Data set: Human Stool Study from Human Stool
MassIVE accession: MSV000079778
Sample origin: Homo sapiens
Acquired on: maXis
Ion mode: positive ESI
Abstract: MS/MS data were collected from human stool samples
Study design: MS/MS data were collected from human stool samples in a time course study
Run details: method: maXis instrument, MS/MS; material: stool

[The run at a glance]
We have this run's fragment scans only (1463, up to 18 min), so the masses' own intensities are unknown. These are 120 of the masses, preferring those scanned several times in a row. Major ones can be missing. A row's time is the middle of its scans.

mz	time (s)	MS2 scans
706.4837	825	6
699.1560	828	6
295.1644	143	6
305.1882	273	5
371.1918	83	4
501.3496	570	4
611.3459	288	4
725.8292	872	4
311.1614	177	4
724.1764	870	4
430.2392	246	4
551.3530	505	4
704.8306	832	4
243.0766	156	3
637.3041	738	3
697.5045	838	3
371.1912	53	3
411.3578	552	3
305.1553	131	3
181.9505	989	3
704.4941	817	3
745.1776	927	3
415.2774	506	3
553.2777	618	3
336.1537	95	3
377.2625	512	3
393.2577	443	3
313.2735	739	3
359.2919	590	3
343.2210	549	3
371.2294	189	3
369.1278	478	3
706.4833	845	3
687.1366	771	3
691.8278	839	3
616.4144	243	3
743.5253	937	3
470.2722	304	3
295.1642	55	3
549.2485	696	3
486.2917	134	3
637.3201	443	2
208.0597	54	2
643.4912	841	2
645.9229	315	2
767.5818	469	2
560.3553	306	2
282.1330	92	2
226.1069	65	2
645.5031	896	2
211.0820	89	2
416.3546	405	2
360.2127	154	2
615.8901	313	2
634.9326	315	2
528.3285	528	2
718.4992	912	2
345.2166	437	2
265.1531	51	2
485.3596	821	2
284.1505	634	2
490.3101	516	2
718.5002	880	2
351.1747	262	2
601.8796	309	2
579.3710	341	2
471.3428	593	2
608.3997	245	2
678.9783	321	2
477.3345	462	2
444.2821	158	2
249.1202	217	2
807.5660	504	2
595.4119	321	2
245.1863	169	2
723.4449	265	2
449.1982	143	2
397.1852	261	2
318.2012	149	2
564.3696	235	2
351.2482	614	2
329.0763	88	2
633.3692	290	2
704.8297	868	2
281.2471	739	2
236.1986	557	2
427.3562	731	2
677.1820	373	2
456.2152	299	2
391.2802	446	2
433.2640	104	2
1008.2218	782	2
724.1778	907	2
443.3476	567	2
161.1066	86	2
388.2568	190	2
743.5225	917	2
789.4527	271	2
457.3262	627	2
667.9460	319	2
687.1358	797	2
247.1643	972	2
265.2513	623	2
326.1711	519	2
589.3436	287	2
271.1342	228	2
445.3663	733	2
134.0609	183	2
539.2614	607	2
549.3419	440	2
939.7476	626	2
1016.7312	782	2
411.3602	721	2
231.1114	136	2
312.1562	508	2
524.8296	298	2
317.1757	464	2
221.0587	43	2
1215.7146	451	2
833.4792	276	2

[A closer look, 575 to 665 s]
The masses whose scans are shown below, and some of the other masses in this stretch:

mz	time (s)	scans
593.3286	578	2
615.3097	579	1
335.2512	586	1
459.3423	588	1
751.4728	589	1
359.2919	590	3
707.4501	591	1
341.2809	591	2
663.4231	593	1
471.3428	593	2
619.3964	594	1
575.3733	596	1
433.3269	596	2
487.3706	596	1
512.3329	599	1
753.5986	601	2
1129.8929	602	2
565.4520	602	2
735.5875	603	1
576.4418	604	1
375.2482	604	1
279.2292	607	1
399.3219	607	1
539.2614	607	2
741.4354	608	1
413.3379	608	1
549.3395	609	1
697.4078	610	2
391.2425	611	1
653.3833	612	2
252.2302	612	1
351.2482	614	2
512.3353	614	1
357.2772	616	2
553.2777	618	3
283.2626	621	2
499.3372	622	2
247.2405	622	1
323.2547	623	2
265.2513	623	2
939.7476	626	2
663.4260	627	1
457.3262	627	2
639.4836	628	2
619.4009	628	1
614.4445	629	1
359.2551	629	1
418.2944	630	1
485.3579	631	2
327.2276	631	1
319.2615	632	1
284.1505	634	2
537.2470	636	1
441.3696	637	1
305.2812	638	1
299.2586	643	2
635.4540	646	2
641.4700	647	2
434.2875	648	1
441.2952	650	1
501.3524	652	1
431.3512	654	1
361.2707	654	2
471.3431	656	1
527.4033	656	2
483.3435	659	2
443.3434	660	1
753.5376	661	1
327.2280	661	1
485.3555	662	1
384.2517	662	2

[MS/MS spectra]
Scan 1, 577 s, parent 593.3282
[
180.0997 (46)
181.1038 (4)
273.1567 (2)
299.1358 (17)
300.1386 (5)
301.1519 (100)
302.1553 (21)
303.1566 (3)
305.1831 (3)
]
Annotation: Tentative composition C33H45N4O6+. This scan alone may not settle the call. Estimated probability 0.88.

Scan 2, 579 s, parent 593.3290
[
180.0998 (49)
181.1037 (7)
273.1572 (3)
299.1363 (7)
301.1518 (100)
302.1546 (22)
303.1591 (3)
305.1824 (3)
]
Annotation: Composition C33H45N4O6+; not identified further. This scan alone may not settle the call. Estimated probability 0.92.

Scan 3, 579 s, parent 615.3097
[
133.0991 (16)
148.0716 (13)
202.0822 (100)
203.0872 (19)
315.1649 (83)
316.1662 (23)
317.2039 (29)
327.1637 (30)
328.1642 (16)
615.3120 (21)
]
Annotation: C33H44N4NaO6+; most likely C33H44N4O6 as [M+Na]+. No structure assigned. Another ion of the same compound would help confirm this. Estimated probability 0.76.

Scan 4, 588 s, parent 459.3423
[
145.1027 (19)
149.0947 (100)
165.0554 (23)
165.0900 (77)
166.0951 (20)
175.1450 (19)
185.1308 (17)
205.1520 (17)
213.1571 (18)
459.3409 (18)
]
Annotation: Tentative composition C29H47O4+. This scan alone may not settle the call. Much of the strong signal is not assigned to this ion.

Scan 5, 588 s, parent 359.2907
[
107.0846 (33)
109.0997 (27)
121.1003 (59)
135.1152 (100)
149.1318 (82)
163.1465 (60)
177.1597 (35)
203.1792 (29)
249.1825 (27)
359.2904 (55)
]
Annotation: Tentatively Lithocholic acid, CC(CCC(=O)O)C1CCC2C3CCC4CC(O)CCC4(C)C3CCC12C or a related isomer (C24H40O3, [M+H-H2O]+). Estimated probability 0.53.
Assigned peaks: 107.0846: C8H11+; 109.0997: C8H13+; 121.1003: C9H13+; 135.1152: C10H15+; 149.1318: C11H17+; 163.1465: C12H19+ (C12H20O2 lost); 203.1792: C15H23+ (C9H16O2 lost); 249.1825: C16H25O2+ (C8H14 lost); 359.2904: precursor
Possible structures for C24H40O3 [M+H-H2O]+ (probability): Lithocholic acid, CC(CCC(=O)O)C1CCC2C3CCC4CC(O)CCC4(C)C3CCC12C (0.47); CC(CCC(=O)O)C1CCC2C3CCC4CCCC(O)C4(C)C3CCC12C (0.04); CC(CCC1CCC2C3CCC4CC(O)CCC4(C)C3CCC12C)C(=O)O (0.03); none of these (0.46)

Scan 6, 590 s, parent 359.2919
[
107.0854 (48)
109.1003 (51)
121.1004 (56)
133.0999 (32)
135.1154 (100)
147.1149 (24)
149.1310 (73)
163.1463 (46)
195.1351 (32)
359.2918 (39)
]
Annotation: Likely Lithocholic acid, CC(CCC(=O)O)C1CCC2C3CCC4CC(O)CCC4(C)C3CCC12C or a close isomer (C24H40O3, [M+H-H2O]+). Estimated probability 0.77. Likely class: Steroids and steroid derivatives. This scan alone may not settle the call.
Assigned peaks: 107.0854: C8H11+; 109.1003: C8H13+; 121.1004: C9H13+; 133.0999: C10H13+; 135.1154: C10H15+; 147.1149: C11H15+; 149.1310: C11H17+; 163.1463: C12H19+ (C12H20O2 lost); 359.2918: precursor
Possible structures (probability): Lithocholic acid, CC(CCC(=O)O)C1CCC2C3CCC4CC(O)CCC4(C)C3CCC12C as [M+H-H2O]+ (0.43); CC(CCC(=O)O)C1CCC2C3C=CC4CCCCC4(C)C3CCC12C as [M+H]+ (0.05); CC(CCC(=O)O)C1CCC2C3CCC4CCCC(O)C4(C)C3CCC12C as [M+H-H2O]+ (0.05); CC(CCC(=O)O)C1CCC2C3CC(O)C4CCCCC4(C)C3CCC12C as [M+H-H2O]+ (0.03); none of these (0.44)

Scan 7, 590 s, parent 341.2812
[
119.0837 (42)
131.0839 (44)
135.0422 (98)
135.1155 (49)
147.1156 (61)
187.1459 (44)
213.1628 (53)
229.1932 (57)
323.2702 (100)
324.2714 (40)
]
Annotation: Elutes with scan 6, and the two masses fit one molecule, C24H40O3, as [M+H-H2O]+ there and [M+H-2H2O]+ here. That would make the ion C24H37O+.
Assigned peaks: 119.0837: C9H11+; 131.0839: C10H11+; 135.1155: C10H15+; 147.1156: C11H15+ (C13H22O lost); 187.1459: C14H19+ (C10H18O lost); 213.1628: C16H21+ (C8H16O lost); 229.1932: C17H25+ (C7H12O lost); 323.2702: C24H35+ (H2O lost)
Possible structures for C24H40O3 [M+H-2H2O]+ (probability): CC(CCCO)C1CCC2C3CCC4CC(O)CCC4(C)C3CC(=O)C12C (0.05); CC(CCC=O)C1CCC2C3C(O)CC4CCCCC4(C)C3CC(O)C12C (0.05); none of these (0.90)

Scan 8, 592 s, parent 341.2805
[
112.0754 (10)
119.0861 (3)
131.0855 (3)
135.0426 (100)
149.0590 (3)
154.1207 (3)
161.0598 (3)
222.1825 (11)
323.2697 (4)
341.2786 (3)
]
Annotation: Comes out with scan 6, and the two masses fit one molecule, C24H40O3, as [M+H-H2O]+ there and [M+H-2H2O]+ here. That would make the ion C24H37O+.

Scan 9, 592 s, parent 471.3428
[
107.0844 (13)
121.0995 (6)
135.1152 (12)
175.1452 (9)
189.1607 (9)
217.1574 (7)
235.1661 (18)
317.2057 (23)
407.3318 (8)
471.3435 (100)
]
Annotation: Composition C30H47O4+; not identified further. This scan alone may not settle the call. Estimated probability 0.93.
Assigned peaks: 107.0844: C8H11+; 121.0995: C9H13+; 135.1152: C10H15+; 217.1574: C15H21O+; 235.1661: C15H23O2+; 407.3318: C29H43O+ (CH2O2 + H2O lost); 471.3435: precursor

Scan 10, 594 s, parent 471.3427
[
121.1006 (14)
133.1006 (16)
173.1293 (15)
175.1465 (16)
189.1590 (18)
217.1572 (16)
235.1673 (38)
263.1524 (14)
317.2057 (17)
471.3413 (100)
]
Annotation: Tentative composition C30H47O4+. Estimated probability 0.90.
Assigned peaks: 121.1006: C9H13+; 133.1006: C10H13+; 175.1465: C13H19+; 217.1572: C15H21O+; 235.1673: C15H23O2+; 471.3413: precursor
Possible structures for C30H46O4 [M+H]+ (probability): enoxolone, CC1(C(=O)O)CCC2(C)CCC3(C)C(=CC(=O)C4C5(C)CCC(O)C(C)(C)C5CCC43C)C2C1 (0.32); none of these (0.68)

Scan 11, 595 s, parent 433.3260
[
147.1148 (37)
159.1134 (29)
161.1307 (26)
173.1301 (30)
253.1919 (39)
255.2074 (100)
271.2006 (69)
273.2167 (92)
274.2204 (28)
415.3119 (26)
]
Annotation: Tentative composition C27H45O4+. This scan alone may not settle the call. Much of the strong signal is not assigned to this ion.

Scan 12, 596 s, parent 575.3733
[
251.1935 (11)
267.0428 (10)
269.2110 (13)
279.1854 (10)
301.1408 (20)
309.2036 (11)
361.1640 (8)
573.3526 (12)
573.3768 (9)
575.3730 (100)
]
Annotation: Tentative composition C28H56NaO10+. Another ion of the same compound would help confirm this.

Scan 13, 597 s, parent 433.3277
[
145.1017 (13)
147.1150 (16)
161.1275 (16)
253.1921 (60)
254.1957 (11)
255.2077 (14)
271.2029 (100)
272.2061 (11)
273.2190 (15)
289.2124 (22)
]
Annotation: Tentatively Gitogenin, CC1CCC2(OC1)OC1CC3C4CCC5CC(O)C(O)CC5(C)C4CCC3(C)C1C2C or a related isomer (C27H44O4, [M+H]+). Estimated probability 0.51.
Assigned peaks: 145.1017: C11H13+; 147.1150: C11H15+; 255.2077: C19H27+ (C8H18O4 lost); 271.2029: C19H27O+ (C8H18O3 lost); 273.2190: C19H29O+ (C8H16O3 lost); 289.2124: C19H29O2+ (C8H16O2 lost)
Possible structures for C27H44O4 [M+H]+ (probability): Gitogenin, CC1CCC2(OC1)OC1CC3C4CCC5CC(O)C(O)CC5(C)C4CCC3(C)C1C2C (0.39); Rockogenin, CC1CCC2(OC1)OC1CC3C4CCC5CC(O)CCC5(C)C4CC(O)C3(C)C1C2C (0.07); Chlorogenin, CC1CCC2(OC1)OC1CC3C4CC(O)C5CC(O)CCC5(C)C4CCC3(C)C1C2C (0.05); 5beta-spirostan-1beta,3alpha-diol, CC1CCC2(OC1)OC1CC3C4CCC5CC(O)CC(O)C5(C)C4CCC3(C)C1C2C (0.04); none of these (0.45)

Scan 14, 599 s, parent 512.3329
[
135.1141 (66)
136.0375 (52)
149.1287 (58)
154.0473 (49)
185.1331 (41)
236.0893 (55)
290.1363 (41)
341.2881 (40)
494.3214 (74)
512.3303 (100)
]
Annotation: C31H46NO5+; most likely C31H45NO5 as [M+H]+. No structure assigned. This scan alone may not settle the call. Estimated probability 0.71.
Assigned peaks: 136.0375: C7H6NO2+; 185.1331: C14H17+; 236.0893: C12H14NO4+; 290.1363: C16H20NO4+; 494.3214: C31H44NO4+ (H2O lost); 512.3303: precursor
Possible structures for C31H45NO5 [M+H]+ (probability): CC(CCC(=O)Nc1ccc(O)c(C(=O)O)c1)C1CCC2C3CCC4CC(O)CCC4(C)C3CCC12C (in silico) (0.12); CC(CCC(=O)Nc1ccc(O)c(C(=O)O)c1)C1CCC2C3C(O)CC4CCCCC4(C)C3CCC12C (0.04); none of these (0.84)

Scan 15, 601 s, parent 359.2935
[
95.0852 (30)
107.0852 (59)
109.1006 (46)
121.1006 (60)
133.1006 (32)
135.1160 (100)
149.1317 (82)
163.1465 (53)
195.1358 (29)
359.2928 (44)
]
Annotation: [M+H-H2O]+ of C24H40O3; best candidate, uncertain: Lithocholic acid, CC(CCC(=O)O)C1CCC2C3CCC4CC(O)CCC4(C)C3CCC12C. Estimated probability 0.59.
Assigned peaks: 95.0852: C7H11+; 107.0852: C8H11+; 109.1006: C8H13+; 121.1006: C9H13+; 133.1006: C10H13+; 135.1160: C10H15+; 149.1317: C11H17+; 163.1465: C12H19+ (C12H20O2 lost); 195.1358: C12H19O2+ (C12H20 lost); 359.2928: precursor
Possible structures for C24H40O3 [M+H-H2O]+ (probability): Lithocholic acid, CC(CCC(=O)O)C1CCC2C3CCC4CC(O)CCC4(C)C3CCC12C (0.59); CC(CCC(=O)O)C1CCC2C3CCC4CCCC(O)C4(C)C3CCC12C (0.04); 7alpha-Hydroxy-5beta-cholan-24-oic Acid, CC(CCC(=O)O)C1CCC2C3C(O)CC4CCCCC4(C)C3CCC12C (0.03); none of these (0.34)

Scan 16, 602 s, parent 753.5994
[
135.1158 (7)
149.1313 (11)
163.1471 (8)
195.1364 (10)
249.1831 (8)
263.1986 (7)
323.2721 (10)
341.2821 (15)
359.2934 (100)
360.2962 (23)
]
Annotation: Composition C48H81O6+; not identified further. Estimated probability 1.00.
Assigned peaks: 135.1158: C10H15+; 149.1313: C11H17+; 163.1471: C12H19+; 195.1364: C12H19O2+; 249.1831: C16H25O2+; 263.1986: C17H27O2+; 323.2721: C24H35+; 341.2821: C24H37O+; 359.2934: C24H39O2+

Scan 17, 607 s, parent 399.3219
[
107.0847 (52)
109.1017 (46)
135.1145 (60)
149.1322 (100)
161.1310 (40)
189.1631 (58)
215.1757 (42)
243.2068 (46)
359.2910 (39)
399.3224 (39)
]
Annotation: Composition C27H43O2+; not identified further. Estimated probability 1.00. Likely class: Steroids and steroid derivatives.
Assigned peaks: 107.0847: C8H11+; 109.1017: C8H13+; 149.1322: C11H17+; 161.1310: C12H17+; 189.1631: C14H21+; 359.2910: C24H39O2+ (C3H4 lost); 399.3224: precursor

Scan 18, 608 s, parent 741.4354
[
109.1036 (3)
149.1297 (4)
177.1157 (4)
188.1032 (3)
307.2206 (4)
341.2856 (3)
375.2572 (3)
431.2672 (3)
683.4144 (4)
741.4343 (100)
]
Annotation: Composition C37H66NaO13+; not identified further. Another ion of the same compound would help confirm this.

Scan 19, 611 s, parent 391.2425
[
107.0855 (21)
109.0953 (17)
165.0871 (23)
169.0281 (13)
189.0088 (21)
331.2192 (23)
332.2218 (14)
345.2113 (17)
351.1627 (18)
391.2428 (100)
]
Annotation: Tentative composition C21H36NaO5+. This scan alone may not settle the call. Much of the strong signal is not assigned to this ion.

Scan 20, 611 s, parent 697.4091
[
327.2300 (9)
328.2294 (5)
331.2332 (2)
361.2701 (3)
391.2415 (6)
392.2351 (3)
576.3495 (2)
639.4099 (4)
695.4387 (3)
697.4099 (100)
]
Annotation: Tentatively CCCCCCCCCc1ccc(OCCOCCOCCOCCOCCOCCOCCOCCOCCOCC(=O)O)cc1 or a related isomer (C35H62O12, [M+Na]+). Another ion of the same compound would help confirm this. Estimated probability 0.50.
Assigned peaks: 391.2415: C21H36NaO5+; 697.4099: precursor

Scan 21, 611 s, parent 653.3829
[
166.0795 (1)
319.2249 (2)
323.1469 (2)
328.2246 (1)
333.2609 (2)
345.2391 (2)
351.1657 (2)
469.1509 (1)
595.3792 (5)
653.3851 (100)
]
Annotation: C33H58NaO11+; most likely C33H58O11 as [M+Na]+. No structure assigned. Another ion of the same compound would help confirm this. Estimated probability 0.86.
Assigned peaks: 333.2609: C18H37O5+; 653.3851: precursor

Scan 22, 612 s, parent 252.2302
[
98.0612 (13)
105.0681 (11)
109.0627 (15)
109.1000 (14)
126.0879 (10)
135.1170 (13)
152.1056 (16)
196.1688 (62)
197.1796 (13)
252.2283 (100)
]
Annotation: A weak lead: FA 12:2 amide of isobutylamine, C16H29NO, [M+H]+. This scan alone may not settle the call. Estimated probability 0.54.
Assigned peaks: 98.0612: C5H8NO+ (C11H22 lost); 105.0681: C8H9+; 109.0627: C7H9O+ (C9H21N lost); 109.1000: C8H13+ (C8H17NO lost); 135.1170: C10H15+ (C6H15NO lost); 152.1056: C9H14NO+ (C7H16 lost); 196.1688: C12H22NO+ (C4H8 lost)

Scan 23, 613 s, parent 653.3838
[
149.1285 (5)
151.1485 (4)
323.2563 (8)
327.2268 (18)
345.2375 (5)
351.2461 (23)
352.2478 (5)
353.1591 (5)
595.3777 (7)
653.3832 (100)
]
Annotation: C33H58NaO11+; most likely C33H58O11 as [M+Na]+. No structure assigned. Another ion of the same compound would help confirm this. Estimated probability 0.78.
Assigned peaks: 151.1485: C11H19+; 327.2268: C20H32NaO2+; 351.2461: C19H36NaO4+; 653.3832: precursor

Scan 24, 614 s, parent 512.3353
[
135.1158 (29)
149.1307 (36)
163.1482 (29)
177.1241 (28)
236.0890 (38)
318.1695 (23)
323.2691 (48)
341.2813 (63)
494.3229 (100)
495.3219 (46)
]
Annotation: C31H46NO5+; most likely C31H45NO5 as [M+H]+. No structure assigned. Estimated probability 0.98.
Assigned peaks: 135.1158: C10H15+; 149.1307: C11H17+; 163.1482: C12H19+; 236.0890: C12H14NO4+; 318.1695: C18H24NO4+ (C13H22O lost); 323.2691: C24H35+ (C7H11NO5 lost); 341.2813: C24H37O+ (C7H9NO4 lost); 494.3229: C31H44NO4+ (H2O lost)
Possible structures for C31H45NO5 [M+H]+ (probability): CC(CCC(=O)Nc1ccc(O)c(C(=O)O)c1)C1CCC2C3CCC4CC(O)CCC4(C)C3CCC12C (in silico) (0.20); CC(CCC(=O)Nc1ccc(O)c(C(=O)O)c1)C1CCC2C3C(O)CC4CCCCC4(C)C3CCC12C (0.05); none of these (0.75)

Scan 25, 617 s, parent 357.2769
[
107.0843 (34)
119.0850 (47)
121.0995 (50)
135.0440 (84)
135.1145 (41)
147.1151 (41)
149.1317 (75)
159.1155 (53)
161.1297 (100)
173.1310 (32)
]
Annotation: Tentative composition C24H37O2+. Estimated probability 0.84.
Assigned peaks: 107.0843: C8H11+; 119.0850: C9H11+; 121.0995: C9H13+; 135.0440: C8H7O2+; 135.1145: C10H15+; 147.1151: C11H15+; 149.1317: C11H17+; 159.1155: C12H15+ (C12H22O2 lost); 173.1310: C13H17+ (C11H20O2 lost)

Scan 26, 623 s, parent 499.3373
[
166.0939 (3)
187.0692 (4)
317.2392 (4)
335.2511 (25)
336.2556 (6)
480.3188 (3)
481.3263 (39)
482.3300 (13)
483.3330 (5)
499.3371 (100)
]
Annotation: C29H48NaO5+; most likely C29H48O5 as [M+Na]+. No structure assigned. Estimated probability 0.95.
Assigned peaks: 335.2511: C19H36NaO3+ (C10H12O2 lost); 481.3263: C29H46NaO4+ (H2O lost); 499.3371: precursor
Possible structures for C29H48O5 [M+Na]+ (probability): CC1=C(C)C(=O)C(CCC(C)(O)CCCC(C)CCCC(C)CCCC(C)C(=O)O)=C(C)C1=O (0.20); Cc1c(C)c2c(c(C)c1O)CCC(C)(CCCC(C)CCCC(C)(O)CCCC(C)C(=O)O)O2 (in silico) (0.14); none of these (0.66)

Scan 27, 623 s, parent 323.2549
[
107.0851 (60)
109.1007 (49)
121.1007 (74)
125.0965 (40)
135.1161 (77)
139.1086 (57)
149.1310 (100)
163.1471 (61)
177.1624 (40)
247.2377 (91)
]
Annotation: Tentative composition C18H36NaO3+. Estimated probability 0.75.
Assigned peaks: 107.0851: C8H11+; 109.1007: C8H13+; 121.1007: C9H13+; 125.0965: C8H13O+; 135.1161: C10H15+; 139.1086: C7H16NaO+ (C11H20O2 lost)
Possible structures for C18H36O3 [M+Na]+ (probability): 18-hydroxyoctadecanoic acid, O=C(O)CCCCCCCCCCCCCCCCCO (0.24); 10(S)-Hydroxyoctadecanoic acid, CCCCCCCCC(O)CCCCCCCCC(=O)O (0.11); 9-hydroxy-octadecanoate, CCCCCCCCCC(O)CCCCCCCC(=O)O (0.04); 11-Hydroxystearic acid, CCCCCCCC(O)CCCCCCCCCC(=O)O (0.04); none of these (0.57)

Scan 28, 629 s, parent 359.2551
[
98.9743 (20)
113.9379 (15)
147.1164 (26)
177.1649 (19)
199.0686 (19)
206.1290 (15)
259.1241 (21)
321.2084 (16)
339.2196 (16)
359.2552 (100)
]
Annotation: Composition C21H36NaO3+; not identified further. Another ion of the same compound would help confirm this. Much of the strong signal is not assigned to this ion.

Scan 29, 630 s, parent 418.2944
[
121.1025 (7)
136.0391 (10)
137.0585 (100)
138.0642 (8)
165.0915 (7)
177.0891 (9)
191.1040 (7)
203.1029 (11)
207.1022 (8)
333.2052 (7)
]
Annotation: Tentative composition C25H40NO4+. Estimated probability 0.76.
Assigned peaks: 121.1025: C9H13+; 136.0391: C7H6NO2+; 137.0585: C8H9O2+; 165.0915: C10H13O2+; 177.0891: C11H13O2+; 191.1040: C12H15O2+; 207.1022: C12H15O3+; 333.2052: C20H29O4+ (C5H11N lost)

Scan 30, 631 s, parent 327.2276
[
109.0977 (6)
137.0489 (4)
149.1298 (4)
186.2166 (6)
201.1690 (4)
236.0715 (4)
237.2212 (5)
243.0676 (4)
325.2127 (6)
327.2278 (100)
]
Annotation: Tentative composition C20H32NaO2+. Another ion of the same compound would help confirm this.

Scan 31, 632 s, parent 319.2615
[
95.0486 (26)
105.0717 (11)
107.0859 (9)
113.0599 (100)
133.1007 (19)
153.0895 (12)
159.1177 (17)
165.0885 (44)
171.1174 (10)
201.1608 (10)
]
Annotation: Tentative composition C21H35O2+. Estimated probability 0.66.
Assigned peaks: 95.0486: C6H7O+; 107.0859: C8H11+; 113.0599: C6H9O2+; 133.1007: C10H13+ (C11H22O2 lost); 153.0895: C9H13O2+ (C12H22 lost); 159.1177: C12H15+ (C9H20O2 lost); 171.1174: C13H15+; 201.1608: C15H21+ (C6H14O2 lost)
Possible structures for C21H34O2 [M+H]+ (probability): 3alpha-hydroxy-5alpha-pregnan-20-one, CC(=O)C1CCC2C3CCC4CC(O)CCC4(C)C3CCC12C (0.27); CC1CC(=O)CC2CCC3C(CCC4(C)C3CCC4(C)O)C12C (0.04); none of these (0.69)

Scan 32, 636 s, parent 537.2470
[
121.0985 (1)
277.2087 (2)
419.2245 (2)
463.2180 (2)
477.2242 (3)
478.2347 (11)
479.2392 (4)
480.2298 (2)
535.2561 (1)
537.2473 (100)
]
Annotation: C32H33N4O4+; most likely C32H32N4O4 as [M+H]+. No structure assigned. This scan alone may not settle the call. Estimated probability 0.81.
Assigned peaks: 121.0985: C4H13N2O2+; 477.2242: C30H29N4O2+ (C2H4O2 lost); 480.2298: C30H30N3O3+ (C2H3NO lost); 537.2473: precursor
Possible structures for C32H32N4O4 [M+H]+ (probability): CCC1=C(C)C2=CC3=NC(=CC4=NC(=CC5=NC(=CC1=N2)C(C)=C5)C(C)=C4CCC(=O)O)C(CCC(=O)O)=C3C (0.11); CCC1=C(C)C2=NC1=CC1=NC(=CC3=NC(=CC4=NC(=C2)C(C)=C4C(=O)O)C(CCC(=O)O)=C3C)C(C)=C1CC (0.03); CC1=C(C)C2=NC1=CC1=NC(=CC3=NC(=CC4=NC(=C2)C(C)=C4C)C(C)=C3CCC(=O)O)C(CCC(=O)O)=C1C (in silico) (0.03); none of these (0.83)

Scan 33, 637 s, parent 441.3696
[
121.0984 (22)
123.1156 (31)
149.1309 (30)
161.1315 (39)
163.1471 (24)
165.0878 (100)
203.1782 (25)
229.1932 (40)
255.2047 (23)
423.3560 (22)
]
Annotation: Tentative composition C30H49O2+. Estimated probability 0.80.
Assigned peaks: 123.1156: C9H15+; 149.1309: C11H17+; 161.1315: C12H17+; 163.1471: C12H19+; 203.1782: C15H23+; 229.1932: C17H25+; 423.3560: C30H47O+ (H2O lost)

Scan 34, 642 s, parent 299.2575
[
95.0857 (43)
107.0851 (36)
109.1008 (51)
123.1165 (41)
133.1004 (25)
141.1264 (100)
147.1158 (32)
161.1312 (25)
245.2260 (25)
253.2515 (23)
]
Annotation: [M+H]+ of C18H34O3; best candidate, uncertain: 10-Oxooctadecanoic acid, CCCCCCCCC(=O)CCCCCCCCC(=O)O. Estimated probability 0.63.
Assigned peaks: 95.0857: C7H11+; 107.0851: C8H11+; 109.1008: C8H13+ (C10H22O3 lost); 123.1165: C9H15+ (C9H20O3 lost); 133.1004: C10H13+; 141.1264: C9H17O+ (C9H18O2 lost); 147.1158: C11H15+; 161.1312: C12H17+; 245.2260: C18H29+ (3 H2O lost); 253.2515: C17H33O+ (CH2O2 lost)
Possible structures for C18H34O3 [M+H]+ (probability): 10-Oxooctadecanoic acid, CCCCCCCCC(=O)CCCCCCCCC(=O)O (0.63); FA 18:1+1O, CCCCCCCCC1OC1CCCCCCCC(=O)O (0.04); none of these (0.33)

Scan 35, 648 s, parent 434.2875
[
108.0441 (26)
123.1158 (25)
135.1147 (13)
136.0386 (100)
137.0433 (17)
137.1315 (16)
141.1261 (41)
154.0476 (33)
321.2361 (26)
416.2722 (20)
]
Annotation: Tentative composition C25H40NO5+. Estimated probability 0.52.
Assigned peaks: 108.0441: C6H6NO+; 123.1158: C9H15+; 135.1147: C10H15+; 136.0386: C7H6NO2+; 137.1315: C10H17+; 141.1261: C9H17O+; 154.0476: C7H8NO3+
Possible structures (probability): 3-Nitrobenzyl 3-oxooctadecanoate, CCCCCCCCCCCCCCCC(=O)CC(=O)OCc1cccc([N+](=O)[O-])c1 as [M+H]+ (0.16); manoalide, CC(=CCCC1=CCC(C2=CC(=O)OC2O)OC1O)CCC1=C(C)CCCC1(C)C as [M+NH4]+ (0.04); none of these (0.80)

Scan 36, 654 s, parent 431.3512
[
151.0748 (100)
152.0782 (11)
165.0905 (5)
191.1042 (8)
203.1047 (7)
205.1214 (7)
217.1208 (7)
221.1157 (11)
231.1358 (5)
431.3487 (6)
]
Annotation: C28H47O3+; most likely C28H46O3 as [M+H]+. No structure assigned. Estimated probability 0.84.
Assigned peaks: 151.0748: C9H11O2+; 165.0905: C10H13O2+; 191.1042: C12H15O2+; 203.1047: C13H15O2+; 205.1214: C13H17O2+; 217.1208: C14H17O2+; 221.1157: C13H17O3+; 231.1358: C15H19O2+; 431.3487: precursor
Possible structures for C28H46O3 [M+H]+ (probability): Cc1c(O)cc2c(c1C)OC(C)(C(=O)CCC(C)CCCC(C)CCCC(C)C)CC2 (in silico) (0.08); Cc1c(O)cc2c(c1C)OC(C)(CCCC(C)CCCC(C)CCCC(C)C)CC2=O (0.04); none of these (0.88)

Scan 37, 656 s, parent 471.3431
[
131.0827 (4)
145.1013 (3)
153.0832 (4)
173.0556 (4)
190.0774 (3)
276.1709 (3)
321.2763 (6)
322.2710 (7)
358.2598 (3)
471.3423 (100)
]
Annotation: Tentative composition C30H47O4+. This scan alone may not settle the call.

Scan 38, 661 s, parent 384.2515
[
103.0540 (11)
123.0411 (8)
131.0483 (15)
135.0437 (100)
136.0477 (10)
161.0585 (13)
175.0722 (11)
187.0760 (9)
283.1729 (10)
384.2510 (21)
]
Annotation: Composition C24H34NO3+; not identified further. Estimated probability 1.00.
Assigned peaks: 103.0540: C8H7+; 131.0483: C9H7O+; 135.0437: C8H7O2+; 161.0585: C10H9O2+; 187.0760: C12H11O2+ (C12H23NO lost); 384.2510: precursor

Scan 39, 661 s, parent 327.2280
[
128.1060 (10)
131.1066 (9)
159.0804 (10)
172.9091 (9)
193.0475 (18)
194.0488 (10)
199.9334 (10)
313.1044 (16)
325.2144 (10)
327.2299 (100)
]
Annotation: Composition C20H32NaO2+; not identified further. Another ion of the same compound would help confirm this.

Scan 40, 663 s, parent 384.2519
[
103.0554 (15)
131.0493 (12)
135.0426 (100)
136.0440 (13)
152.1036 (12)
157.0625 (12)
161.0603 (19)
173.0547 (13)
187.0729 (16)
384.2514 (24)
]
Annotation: Composition C24H34NO3+; not identified further. Estimated probability 0.91. Likely class: Benzodioxoles.
Assigned peaks: 103.0554: C8H7+; 131.0493: C9H7O+; 135.0426: C8H7O2+; 157.0625: C11H9O+; 161.0603: C10H9O2+; 187.0729: C12H11O2+ (C12H23NO lost); 384.2514: precursor

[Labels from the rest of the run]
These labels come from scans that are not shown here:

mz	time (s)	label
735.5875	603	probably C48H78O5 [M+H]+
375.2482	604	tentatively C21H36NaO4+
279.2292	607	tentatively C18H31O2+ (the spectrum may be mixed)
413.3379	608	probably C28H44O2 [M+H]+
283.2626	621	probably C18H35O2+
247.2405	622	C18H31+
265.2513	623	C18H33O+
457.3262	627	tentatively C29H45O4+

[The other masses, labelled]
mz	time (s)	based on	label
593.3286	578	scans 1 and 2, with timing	probably [M+H]+ of the molecule that gives 615.3097 (C33H44N4O6)
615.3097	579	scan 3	probably C33H44N4O6 [M+Na]+
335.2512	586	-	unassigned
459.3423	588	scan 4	tentatively C29H47O4+ (the spectrum may be mixed)
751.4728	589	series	probably an ethoxylated polymer, in a series 44.026 Da apart in neutral mass
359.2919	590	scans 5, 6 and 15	likely Lithocholic acid or an isomer, C24H40O3 [M+H-H2O]+
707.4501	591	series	probably an ethoxylated polymer, in a series 44.026 Da apart in neutral mass
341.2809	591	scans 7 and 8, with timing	probably [M+H-2H2O]+ of the molecule that gives 359.2919 (likely Lithocholic acid or an isomer)
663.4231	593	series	probably an ethoxylated polymer, in a series 44.026 Da apart in neutral mass
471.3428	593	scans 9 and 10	probably C30H47O4+
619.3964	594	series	probably an ethoxylated polymer, in a series 44.026 Da apart in neutral mass
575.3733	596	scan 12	tentatively C28H56NaO10+, in a PEG-type series, so probably a contaminant
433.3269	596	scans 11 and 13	tentatively Gitogenin or an isomer, C27H44O4 [M+H]+
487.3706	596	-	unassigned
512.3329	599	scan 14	probably C31H45NO5 [M+H]+
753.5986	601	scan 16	C48H81O6+
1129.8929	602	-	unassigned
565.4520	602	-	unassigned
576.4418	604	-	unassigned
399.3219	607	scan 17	C27H43O2+
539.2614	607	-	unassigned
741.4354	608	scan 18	probably C37H66NaO13+
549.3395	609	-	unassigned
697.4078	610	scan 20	tentatively CCCCCCCCCc1ccc(OCCOCCOCCOCCOCCOCCOCCOCCOCCOCC(=O)O)cc1 or an isomer, C35H62O12 [M+Na]+, usually a lab contaminant
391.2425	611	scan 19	tentatively C21H36NaO5+ (the spectrum may be mixed)
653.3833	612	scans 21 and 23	probably C33H58O11 [M+Na]+
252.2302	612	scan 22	tentatively FA 12:2 amide of isobutylamine, C16H29NO [M+H]+
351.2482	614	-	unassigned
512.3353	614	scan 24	probably C31H45NO5 [M+H]+
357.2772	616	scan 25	tentatively C24H37O2+
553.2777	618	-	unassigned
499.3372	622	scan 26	probably C29H48O5 [M+Na]+
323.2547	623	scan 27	tentatively C18H36NaO3+
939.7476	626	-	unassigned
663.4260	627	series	probably an ethoxylated polymer, in a series 44.026 Da apart in neutral mass
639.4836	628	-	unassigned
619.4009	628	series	probably an ethoxylated polymer, in a series 44.026 Da apart in neutral mass
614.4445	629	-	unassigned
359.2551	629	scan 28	probably C21H36NaO3+ (the spectrum may be mixed)
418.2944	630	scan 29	tentatively C25H40NO4+
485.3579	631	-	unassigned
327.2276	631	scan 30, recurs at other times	tentatively C20H32NaO2+ (perhaps background, or a peak's tail)
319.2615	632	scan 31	tentatively C21H35O2+
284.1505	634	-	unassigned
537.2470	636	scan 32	probably C32H32N4O4 [M+H]+
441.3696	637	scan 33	tentatively C30H49O2+
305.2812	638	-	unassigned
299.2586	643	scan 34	tentatively 10-Oxooctadecanoic acid, C18H34O3 [M+H]+
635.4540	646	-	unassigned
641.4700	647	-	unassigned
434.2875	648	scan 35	tentatively C25H40NO5+
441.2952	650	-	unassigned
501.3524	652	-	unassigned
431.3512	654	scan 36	probably C28H46O3 [M+H]+
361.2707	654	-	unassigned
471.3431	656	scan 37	tentatively C30H47O4+
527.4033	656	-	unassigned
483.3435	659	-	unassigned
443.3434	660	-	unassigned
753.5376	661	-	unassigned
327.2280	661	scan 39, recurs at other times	probably C20H32NaO2+ (perhaps background, or a peak's tail)
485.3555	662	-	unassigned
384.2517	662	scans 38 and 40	C24H34NO3+

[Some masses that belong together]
- At 579 s, 2 masses probably come from one molecule, C33H44N4O6: 615.3097 [M+Na]+ and 593.3286 [M+H]+.
- At 590 s, 2 masses probably come from one molecule, likely Lithocholic acid or an isomer (C24H40O3): 359.2919 [M+H-H2O]+ and 341.2809 [M+H-2H2O]+.